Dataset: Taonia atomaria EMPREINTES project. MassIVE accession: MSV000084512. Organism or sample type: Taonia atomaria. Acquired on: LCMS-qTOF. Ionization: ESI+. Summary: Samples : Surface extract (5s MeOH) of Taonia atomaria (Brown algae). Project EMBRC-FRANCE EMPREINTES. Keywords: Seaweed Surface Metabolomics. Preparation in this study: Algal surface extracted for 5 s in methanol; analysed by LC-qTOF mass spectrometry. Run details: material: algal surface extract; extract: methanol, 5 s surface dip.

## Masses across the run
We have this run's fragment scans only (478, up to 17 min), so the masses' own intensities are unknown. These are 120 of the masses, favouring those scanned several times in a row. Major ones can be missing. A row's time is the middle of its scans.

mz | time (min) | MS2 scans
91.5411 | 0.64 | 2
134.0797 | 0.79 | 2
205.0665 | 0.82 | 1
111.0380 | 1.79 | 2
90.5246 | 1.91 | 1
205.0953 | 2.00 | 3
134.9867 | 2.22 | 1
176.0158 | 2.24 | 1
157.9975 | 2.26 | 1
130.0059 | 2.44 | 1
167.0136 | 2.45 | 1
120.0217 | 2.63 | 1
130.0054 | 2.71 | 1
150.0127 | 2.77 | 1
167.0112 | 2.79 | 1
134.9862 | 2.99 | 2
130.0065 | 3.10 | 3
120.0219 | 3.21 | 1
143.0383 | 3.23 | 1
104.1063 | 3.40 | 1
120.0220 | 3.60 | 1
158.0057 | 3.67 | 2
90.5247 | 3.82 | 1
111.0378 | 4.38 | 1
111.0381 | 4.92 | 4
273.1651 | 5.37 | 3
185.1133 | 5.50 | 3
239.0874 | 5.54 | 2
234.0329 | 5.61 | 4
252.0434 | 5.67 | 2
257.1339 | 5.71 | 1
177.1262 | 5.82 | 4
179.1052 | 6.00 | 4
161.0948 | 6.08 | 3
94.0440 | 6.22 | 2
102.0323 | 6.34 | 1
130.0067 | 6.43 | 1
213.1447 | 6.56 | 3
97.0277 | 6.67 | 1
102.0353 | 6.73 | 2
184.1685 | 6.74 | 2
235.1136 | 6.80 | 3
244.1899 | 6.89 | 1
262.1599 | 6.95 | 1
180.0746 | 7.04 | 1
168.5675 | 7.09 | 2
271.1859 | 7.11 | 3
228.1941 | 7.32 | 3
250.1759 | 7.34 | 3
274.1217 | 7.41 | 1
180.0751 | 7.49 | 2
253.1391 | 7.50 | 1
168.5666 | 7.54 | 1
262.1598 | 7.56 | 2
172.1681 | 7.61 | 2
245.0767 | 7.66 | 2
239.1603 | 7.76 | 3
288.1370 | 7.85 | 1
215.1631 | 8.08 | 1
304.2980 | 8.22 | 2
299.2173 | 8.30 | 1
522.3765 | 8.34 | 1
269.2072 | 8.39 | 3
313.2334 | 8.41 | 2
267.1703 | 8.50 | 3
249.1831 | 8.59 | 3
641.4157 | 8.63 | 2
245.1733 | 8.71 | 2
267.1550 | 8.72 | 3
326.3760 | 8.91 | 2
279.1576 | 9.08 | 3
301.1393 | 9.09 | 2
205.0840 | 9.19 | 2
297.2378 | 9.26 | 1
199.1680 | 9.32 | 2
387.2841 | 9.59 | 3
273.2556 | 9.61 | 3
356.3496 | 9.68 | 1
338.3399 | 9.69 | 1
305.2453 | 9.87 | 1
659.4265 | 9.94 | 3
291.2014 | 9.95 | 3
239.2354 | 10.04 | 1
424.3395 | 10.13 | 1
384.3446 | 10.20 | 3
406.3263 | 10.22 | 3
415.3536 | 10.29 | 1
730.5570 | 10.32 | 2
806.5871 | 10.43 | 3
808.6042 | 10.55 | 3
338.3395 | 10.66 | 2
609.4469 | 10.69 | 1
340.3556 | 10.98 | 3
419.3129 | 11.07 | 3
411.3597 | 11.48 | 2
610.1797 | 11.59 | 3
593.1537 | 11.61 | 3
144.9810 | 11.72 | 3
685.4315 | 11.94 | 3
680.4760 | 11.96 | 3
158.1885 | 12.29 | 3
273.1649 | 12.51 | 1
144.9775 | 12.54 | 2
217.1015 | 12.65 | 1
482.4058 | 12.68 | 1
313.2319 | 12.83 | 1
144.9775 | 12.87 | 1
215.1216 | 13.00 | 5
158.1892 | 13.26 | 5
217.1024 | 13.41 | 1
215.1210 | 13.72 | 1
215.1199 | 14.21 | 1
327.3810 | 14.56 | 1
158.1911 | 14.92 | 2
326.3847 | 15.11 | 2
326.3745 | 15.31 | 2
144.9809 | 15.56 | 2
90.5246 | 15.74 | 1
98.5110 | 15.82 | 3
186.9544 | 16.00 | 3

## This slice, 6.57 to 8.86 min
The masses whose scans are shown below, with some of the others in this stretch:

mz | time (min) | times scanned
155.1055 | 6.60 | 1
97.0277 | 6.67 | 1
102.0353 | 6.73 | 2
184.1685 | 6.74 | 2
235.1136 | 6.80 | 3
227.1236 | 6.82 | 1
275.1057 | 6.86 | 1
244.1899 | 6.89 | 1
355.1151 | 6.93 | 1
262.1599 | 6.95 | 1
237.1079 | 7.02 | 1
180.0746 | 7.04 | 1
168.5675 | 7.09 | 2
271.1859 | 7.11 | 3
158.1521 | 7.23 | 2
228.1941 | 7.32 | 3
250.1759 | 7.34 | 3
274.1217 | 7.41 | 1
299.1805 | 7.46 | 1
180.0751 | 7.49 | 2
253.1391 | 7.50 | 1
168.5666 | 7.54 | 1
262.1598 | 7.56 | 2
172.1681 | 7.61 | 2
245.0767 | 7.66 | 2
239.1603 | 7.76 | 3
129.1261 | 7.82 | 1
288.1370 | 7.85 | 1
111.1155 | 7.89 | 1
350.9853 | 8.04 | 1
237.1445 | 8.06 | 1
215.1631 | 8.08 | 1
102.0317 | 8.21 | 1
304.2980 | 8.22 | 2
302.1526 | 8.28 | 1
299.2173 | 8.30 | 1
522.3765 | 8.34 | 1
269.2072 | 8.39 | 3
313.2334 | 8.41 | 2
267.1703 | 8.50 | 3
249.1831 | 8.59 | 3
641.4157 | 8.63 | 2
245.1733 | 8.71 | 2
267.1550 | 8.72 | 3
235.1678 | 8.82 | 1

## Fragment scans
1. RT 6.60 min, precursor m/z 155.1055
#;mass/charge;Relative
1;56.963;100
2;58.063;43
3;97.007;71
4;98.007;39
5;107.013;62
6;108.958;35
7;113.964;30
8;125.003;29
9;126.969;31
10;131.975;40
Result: Best ion formula, uncertain: C9H15O2+. This scan alone may not settle the call. Much of the strong signal is not assigned to this ion.

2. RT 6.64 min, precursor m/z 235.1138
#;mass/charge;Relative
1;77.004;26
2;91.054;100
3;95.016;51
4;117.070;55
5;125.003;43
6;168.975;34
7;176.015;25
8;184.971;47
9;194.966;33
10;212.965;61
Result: Peaks explained: 117.070 C9H9+, 91.054 C7H7+. Best ion formula, uncertain: C14H19OS+. Much of the strong signal is not assigned to this ion.

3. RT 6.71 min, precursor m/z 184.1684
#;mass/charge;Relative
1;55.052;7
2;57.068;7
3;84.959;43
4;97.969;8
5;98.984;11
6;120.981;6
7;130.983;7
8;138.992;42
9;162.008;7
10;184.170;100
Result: Best ion formula, uncertain: C11H22NO+.

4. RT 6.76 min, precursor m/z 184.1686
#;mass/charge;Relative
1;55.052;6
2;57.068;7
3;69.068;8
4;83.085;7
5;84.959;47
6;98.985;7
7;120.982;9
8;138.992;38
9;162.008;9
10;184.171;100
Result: Best ion formula, uncertain: C11H22NO+.

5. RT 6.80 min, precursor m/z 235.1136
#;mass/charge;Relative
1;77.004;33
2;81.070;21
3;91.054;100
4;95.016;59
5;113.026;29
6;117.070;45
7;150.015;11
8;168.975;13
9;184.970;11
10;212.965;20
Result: Assigned ions: 117.070 C9H9+, 91.054 C7H7+, 81.070 C6H9+, 77.004 C2H5OS+. Best ion formula, uncertain: C14H19OS+. Estimated probability 0.59.

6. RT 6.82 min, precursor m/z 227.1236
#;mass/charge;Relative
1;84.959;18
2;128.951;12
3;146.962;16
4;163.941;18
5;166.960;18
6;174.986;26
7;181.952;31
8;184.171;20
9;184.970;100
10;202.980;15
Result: Best ion formula, uncertain: C10H20NaO4+. Much of the strong signal is not assigned to this ion.

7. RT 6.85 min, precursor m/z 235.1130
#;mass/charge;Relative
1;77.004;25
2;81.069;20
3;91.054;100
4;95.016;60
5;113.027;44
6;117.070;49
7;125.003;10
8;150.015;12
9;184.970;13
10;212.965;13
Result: Assigned product ions: 117.070 C9H9+, 91.054 C7H7+, 81.069 C6H9+. Best ion formula, uncertain: C14H19OS+. Much of the strong signal is not assigned to this ion.

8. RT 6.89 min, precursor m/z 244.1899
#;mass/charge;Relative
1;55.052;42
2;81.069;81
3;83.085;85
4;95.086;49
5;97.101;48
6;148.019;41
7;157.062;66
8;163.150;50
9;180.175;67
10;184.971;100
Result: Losses from the precursor: CH2O2 + H2O to 180.175. Likely formula C13H25NO3 ([M+H]+, ion C13H26NO3+). Much of the strong signal is not assigned to this ion.

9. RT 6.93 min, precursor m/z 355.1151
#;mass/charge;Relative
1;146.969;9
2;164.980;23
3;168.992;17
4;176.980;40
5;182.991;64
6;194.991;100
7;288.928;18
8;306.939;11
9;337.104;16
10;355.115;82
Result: Best ion formula, uncertain: C18H20NaO6+. Estimated probability 0.78.

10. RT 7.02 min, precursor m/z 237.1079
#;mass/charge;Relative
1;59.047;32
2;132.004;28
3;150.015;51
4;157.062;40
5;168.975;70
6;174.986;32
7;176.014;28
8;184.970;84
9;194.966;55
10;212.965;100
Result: No annotation.

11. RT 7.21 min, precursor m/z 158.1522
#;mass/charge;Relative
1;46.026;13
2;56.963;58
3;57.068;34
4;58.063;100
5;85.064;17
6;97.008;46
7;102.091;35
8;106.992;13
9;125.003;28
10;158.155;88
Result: Losses from the precursor: C4H8 to 102.091. Best ion formula, uncertain: C9H20NO+. This scan alone may not settle the call. Much of the strong signal is not assigned to this ion.

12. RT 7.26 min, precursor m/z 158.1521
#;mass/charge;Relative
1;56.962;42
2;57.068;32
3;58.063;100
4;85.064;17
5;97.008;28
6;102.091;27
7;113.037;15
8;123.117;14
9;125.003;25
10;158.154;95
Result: Losses from the precursor: C4H8 to 102.091. Best ion formula, uncertain: C9H20NO+. This scan alone may not settle the call. Much of the strong signal is not assigned to this ion.

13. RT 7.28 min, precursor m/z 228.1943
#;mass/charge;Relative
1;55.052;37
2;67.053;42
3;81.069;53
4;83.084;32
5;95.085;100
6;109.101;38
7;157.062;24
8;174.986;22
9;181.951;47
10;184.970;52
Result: Peaks explained: 109.101 C8H13+, 95.085 C7H11+, 81.069 C6H9+. Composition C13H26NO2+; not identified further. Much of the strong signal is not assigned to this ion.

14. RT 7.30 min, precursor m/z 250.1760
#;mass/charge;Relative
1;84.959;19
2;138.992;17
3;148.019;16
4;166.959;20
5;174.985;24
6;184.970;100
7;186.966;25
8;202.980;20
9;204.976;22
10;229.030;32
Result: Composition C13H25NNaO2+; not identified further. This ion alone may not settle the call. Much of the strong signal is not assigned to this ion.

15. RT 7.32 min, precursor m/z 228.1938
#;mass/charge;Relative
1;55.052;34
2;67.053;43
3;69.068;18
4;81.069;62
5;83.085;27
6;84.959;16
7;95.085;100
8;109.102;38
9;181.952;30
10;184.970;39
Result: Composition C13H26NO2+; not identified further. Estimated probability 0.99.

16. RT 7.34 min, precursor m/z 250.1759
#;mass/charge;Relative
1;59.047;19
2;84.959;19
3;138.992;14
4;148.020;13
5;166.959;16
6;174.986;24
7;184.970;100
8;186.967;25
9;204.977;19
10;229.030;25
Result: Composition C13H25NNaO2+; not identified further. This ion alone may not settle the call. Much of the strong signal is not assigned to this ion.

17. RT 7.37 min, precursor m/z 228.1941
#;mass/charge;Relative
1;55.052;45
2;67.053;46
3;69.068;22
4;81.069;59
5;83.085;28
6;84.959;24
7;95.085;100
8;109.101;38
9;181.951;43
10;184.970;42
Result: Composition C13H26NO2+; not identified further. This scan alone may not settle the call. Much of the strong signal is not assigned to this ion.

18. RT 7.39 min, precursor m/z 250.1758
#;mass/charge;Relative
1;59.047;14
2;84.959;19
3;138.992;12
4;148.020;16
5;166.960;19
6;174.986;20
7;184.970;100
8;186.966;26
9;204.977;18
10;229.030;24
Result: Composition C13H25NNaO2+; not identified further. This ion alone may not settle the call. Much of the strong signal is not assigned to this ion.

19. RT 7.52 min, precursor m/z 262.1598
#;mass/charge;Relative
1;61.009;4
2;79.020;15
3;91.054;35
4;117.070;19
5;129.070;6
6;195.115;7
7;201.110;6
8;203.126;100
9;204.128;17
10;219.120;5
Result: Small ions: 129.070 C10H9+, 117.070 C9H9+, 91.054 C7H7+. Commonly read as 91.054 (benzyl or tropylium), though other structures fit.

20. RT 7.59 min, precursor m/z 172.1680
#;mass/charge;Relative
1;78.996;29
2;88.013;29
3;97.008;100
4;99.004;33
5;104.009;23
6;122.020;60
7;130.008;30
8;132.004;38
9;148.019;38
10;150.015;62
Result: Best ion formula, uncertain: C10H22NO+. Much of the strong signal is not assigned to this ion.

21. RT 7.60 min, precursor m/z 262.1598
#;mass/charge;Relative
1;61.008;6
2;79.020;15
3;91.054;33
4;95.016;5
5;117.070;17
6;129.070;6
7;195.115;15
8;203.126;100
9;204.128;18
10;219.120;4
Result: Small ions: 129.070 C10H9+, 117.070 C9H9+, 91.054 C7H7+. Commonly read as 91.054 (benzyl or tropylium), though other structures fit.

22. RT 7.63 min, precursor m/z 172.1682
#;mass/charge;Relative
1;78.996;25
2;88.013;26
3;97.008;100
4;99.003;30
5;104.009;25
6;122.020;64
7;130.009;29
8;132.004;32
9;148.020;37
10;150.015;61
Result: Best ion formula, uncertain: C10H22NO+. Much of the strong signal is not assigned to this ion.

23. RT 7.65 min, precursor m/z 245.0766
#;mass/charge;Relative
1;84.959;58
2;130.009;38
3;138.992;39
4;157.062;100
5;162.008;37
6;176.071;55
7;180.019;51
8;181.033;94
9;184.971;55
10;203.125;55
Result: Best ion formula, uncertain: C12H14NaO4+. This scan alone may not settle the call. Much of the strong signal is not assigned to this ion.

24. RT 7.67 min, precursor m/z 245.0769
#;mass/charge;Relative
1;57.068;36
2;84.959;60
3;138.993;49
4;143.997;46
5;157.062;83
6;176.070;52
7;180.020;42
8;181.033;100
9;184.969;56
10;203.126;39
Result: Best ion formula, uncertain: C12H14NaO4+. Much of the strong signal is not assigned to this ion.

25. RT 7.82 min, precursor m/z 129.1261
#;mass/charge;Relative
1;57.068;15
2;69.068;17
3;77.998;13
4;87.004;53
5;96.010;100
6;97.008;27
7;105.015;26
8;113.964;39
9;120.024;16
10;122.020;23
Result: Best ion formula, uncertain: C8H17O+. This ion alone may not settle the call. Much of the strong signal is not assigned to this ion.

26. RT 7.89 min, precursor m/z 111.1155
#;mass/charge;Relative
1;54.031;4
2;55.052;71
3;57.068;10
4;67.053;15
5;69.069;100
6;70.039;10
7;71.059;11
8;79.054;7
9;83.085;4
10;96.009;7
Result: Losses from the precursor: C3H6 to 69.069. Small ions: 69.069 C5H9+.

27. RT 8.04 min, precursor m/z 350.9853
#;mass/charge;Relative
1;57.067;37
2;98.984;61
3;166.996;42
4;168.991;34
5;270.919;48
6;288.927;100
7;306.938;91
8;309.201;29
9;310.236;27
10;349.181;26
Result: Unassigned.

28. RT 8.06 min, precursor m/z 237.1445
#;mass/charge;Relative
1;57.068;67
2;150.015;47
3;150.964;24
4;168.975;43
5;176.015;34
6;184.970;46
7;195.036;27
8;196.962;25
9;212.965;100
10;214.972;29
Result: Not annotated.

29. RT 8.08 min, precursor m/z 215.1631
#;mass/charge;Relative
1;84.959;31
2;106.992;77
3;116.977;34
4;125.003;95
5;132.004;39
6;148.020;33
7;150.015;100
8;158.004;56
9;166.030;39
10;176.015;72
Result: Best ion formula, uncertain: C12H23O3+. The call may need more than this one scan. Much of the strong signal is not assigned to this ion.

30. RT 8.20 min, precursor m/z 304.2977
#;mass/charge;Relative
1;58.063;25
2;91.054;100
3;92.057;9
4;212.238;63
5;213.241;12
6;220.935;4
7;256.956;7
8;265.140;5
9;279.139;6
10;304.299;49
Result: Composition C21H38N+; not identified further. Estimated probability 0.98. Class: Benzene and substituted derivatives. This scan alone may not settle the call.

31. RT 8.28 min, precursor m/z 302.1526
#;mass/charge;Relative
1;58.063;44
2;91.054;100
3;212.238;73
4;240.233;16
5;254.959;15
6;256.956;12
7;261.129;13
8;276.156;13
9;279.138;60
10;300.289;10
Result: No annotation.

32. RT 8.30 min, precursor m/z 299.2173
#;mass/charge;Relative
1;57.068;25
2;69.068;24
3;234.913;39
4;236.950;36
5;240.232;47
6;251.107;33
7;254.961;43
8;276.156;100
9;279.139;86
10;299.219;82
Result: No annotation.

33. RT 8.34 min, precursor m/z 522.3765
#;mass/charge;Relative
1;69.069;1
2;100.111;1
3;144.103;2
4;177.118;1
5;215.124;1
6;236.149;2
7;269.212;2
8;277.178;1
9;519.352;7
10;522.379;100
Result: [M+H]+ of LDGTS 20:4, C30H51NO6 (rule-based lipid annotation).

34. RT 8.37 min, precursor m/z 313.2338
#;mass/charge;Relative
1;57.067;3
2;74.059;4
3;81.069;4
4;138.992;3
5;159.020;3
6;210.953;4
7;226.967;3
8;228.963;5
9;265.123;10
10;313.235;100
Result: Small ions: 74.059 C3H8NO+.

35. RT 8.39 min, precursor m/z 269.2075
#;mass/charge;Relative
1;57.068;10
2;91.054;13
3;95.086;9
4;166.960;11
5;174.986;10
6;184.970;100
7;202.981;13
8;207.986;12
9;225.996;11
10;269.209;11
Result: No annotation.

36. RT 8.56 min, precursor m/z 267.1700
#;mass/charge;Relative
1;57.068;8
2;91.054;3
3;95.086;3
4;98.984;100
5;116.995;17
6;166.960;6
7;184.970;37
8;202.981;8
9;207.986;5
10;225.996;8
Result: Likely formula C12H27O4P ([M+H]+, ion C12H28O4P+). Estimated probability 0.98.

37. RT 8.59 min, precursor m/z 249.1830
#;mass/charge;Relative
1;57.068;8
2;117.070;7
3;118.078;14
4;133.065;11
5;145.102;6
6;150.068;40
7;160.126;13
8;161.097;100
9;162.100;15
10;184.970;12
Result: Likely formula C16H24O2 ([M+H]+, ion C16H25O2+). Estimated probability 0.94.

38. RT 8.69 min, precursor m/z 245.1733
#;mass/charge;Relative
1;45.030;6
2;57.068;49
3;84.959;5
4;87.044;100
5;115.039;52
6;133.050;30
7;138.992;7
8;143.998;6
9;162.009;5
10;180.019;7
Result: Assigned ions: 133.050 C5H9O4+, 115.039 C5H7O3+, 87.044 C4H7O2+. Likely formula C13H24O4 ([M+H]+, ion C13H25O4+). Estimated probability 0.92.

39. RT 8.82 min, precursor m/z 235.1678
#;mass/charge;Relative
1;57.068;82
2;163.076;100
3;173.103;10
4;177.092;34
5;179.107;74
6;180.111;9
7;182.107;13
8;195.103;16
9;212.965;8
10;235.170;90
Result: Likely formula C15H22O2 ([M+H]+, ion C15H23O2+). Estimated probability 0.94.
Candidates for C15H22O2 [M+H]+, with the chance of each: 3,5-Ditert-butyl-4-hydroxybenzaldehyde, CC(C)(C)c1cc(C=O)cc(C(C)(C)C)c1O (14%); 3,5-Di-tert-butylsalicylaldehyde, CC(C)(C)c1cc(C=O)c(O)c(C(C)(C)C)c1 (11%); 3,5-Di-tert-butylbenzoic acid, CC(C)(C)c1cc(C(=O)O)cc(C(C)(C)C)c1 (8%); something else (67%)

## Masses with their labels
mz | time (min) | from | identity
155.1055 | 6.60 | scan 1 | tentatively C9H15O2+ (the spectrum may be mixed)
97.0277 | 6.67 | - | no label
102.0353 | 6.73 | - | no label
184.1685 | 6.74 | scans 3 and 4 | tentatively C11H22NO+
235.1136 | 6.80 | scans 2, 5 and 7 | tentatively C14H19OS+ (the spectrum may be mixed)
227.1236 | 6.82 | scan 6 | tentatively C10H20NaO4+ (the spectrum may be mixed)
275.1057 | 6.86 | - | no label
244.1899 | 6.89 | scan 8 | probably C13H25NO3 [M+H]+ (the spectrum may be mixed)
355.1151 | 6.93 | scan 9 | tentatively C18H20NaO6+
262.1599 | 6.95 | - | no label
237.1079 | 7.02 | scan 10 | no label
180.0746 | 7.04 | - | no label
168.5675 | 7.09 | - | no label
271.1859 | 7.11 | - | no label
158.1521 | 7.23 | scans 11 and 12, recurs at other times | tentatively C9H20NO+ (the spectrum may be mixed) (perhaps background, or a peak's tail)
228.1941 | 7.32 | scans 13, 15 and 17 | probably C13H26NO2+ (the spectrum may be mixed)
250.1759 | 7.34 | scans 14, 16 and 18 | probably C13H25NNaO2+ (the spectrum may be mixed)
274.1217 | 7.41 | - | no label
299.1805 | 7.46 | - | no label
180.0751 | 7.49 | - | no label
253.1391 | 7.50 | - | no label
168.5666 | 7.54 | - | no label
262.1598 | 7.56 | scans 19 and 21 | no label
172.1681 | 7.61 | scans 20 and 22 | tentatively C10H22NO+ (the spectrum may be mixed)
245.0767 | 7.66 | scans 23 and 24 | tentatively C12H14NaO4+ (the spectrum may be mixed)
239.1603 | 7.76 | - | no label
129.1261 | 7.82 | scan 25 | tentatively C8H17O+ (the spectrum may be mixed)
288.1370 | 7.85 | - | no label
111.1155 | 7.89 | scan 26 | no label
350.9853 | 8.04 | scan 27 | no label
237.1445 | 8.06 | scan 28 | no label
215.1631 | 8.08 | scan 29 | tentatively C12H23O3+ (the spectrum may be mixed)
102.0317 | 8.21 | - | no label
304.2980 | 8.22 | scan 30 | probably C21H38N+
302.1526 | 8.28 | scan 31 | no label
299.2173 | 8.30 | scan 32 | no label
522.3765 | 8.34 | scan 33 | LDGTS 20:4, C30H51NO6 [M+H]+
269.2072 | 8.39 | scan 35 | no label
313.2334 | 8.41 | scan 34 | no label
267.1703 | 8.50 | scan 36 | probably C12H27O4P [M+H]+
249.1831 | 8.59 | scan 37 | probably C16H24O2 [M+H]+
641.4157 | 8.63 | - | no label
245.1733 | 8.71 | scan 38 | probably C13H24O4 [M+H]+
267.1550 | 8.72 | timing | probably [M+Na]+ of the molecule that gives 245.1733 (C13H24O4)
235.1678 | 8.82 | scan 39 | probably C15H22O2 [M+H]+

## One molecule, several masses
- At 8.71 min, 2 masses probably come from one molecule, C13H24O4: 245.1733 [M+H]+ and 267.1550 [M+Na]+.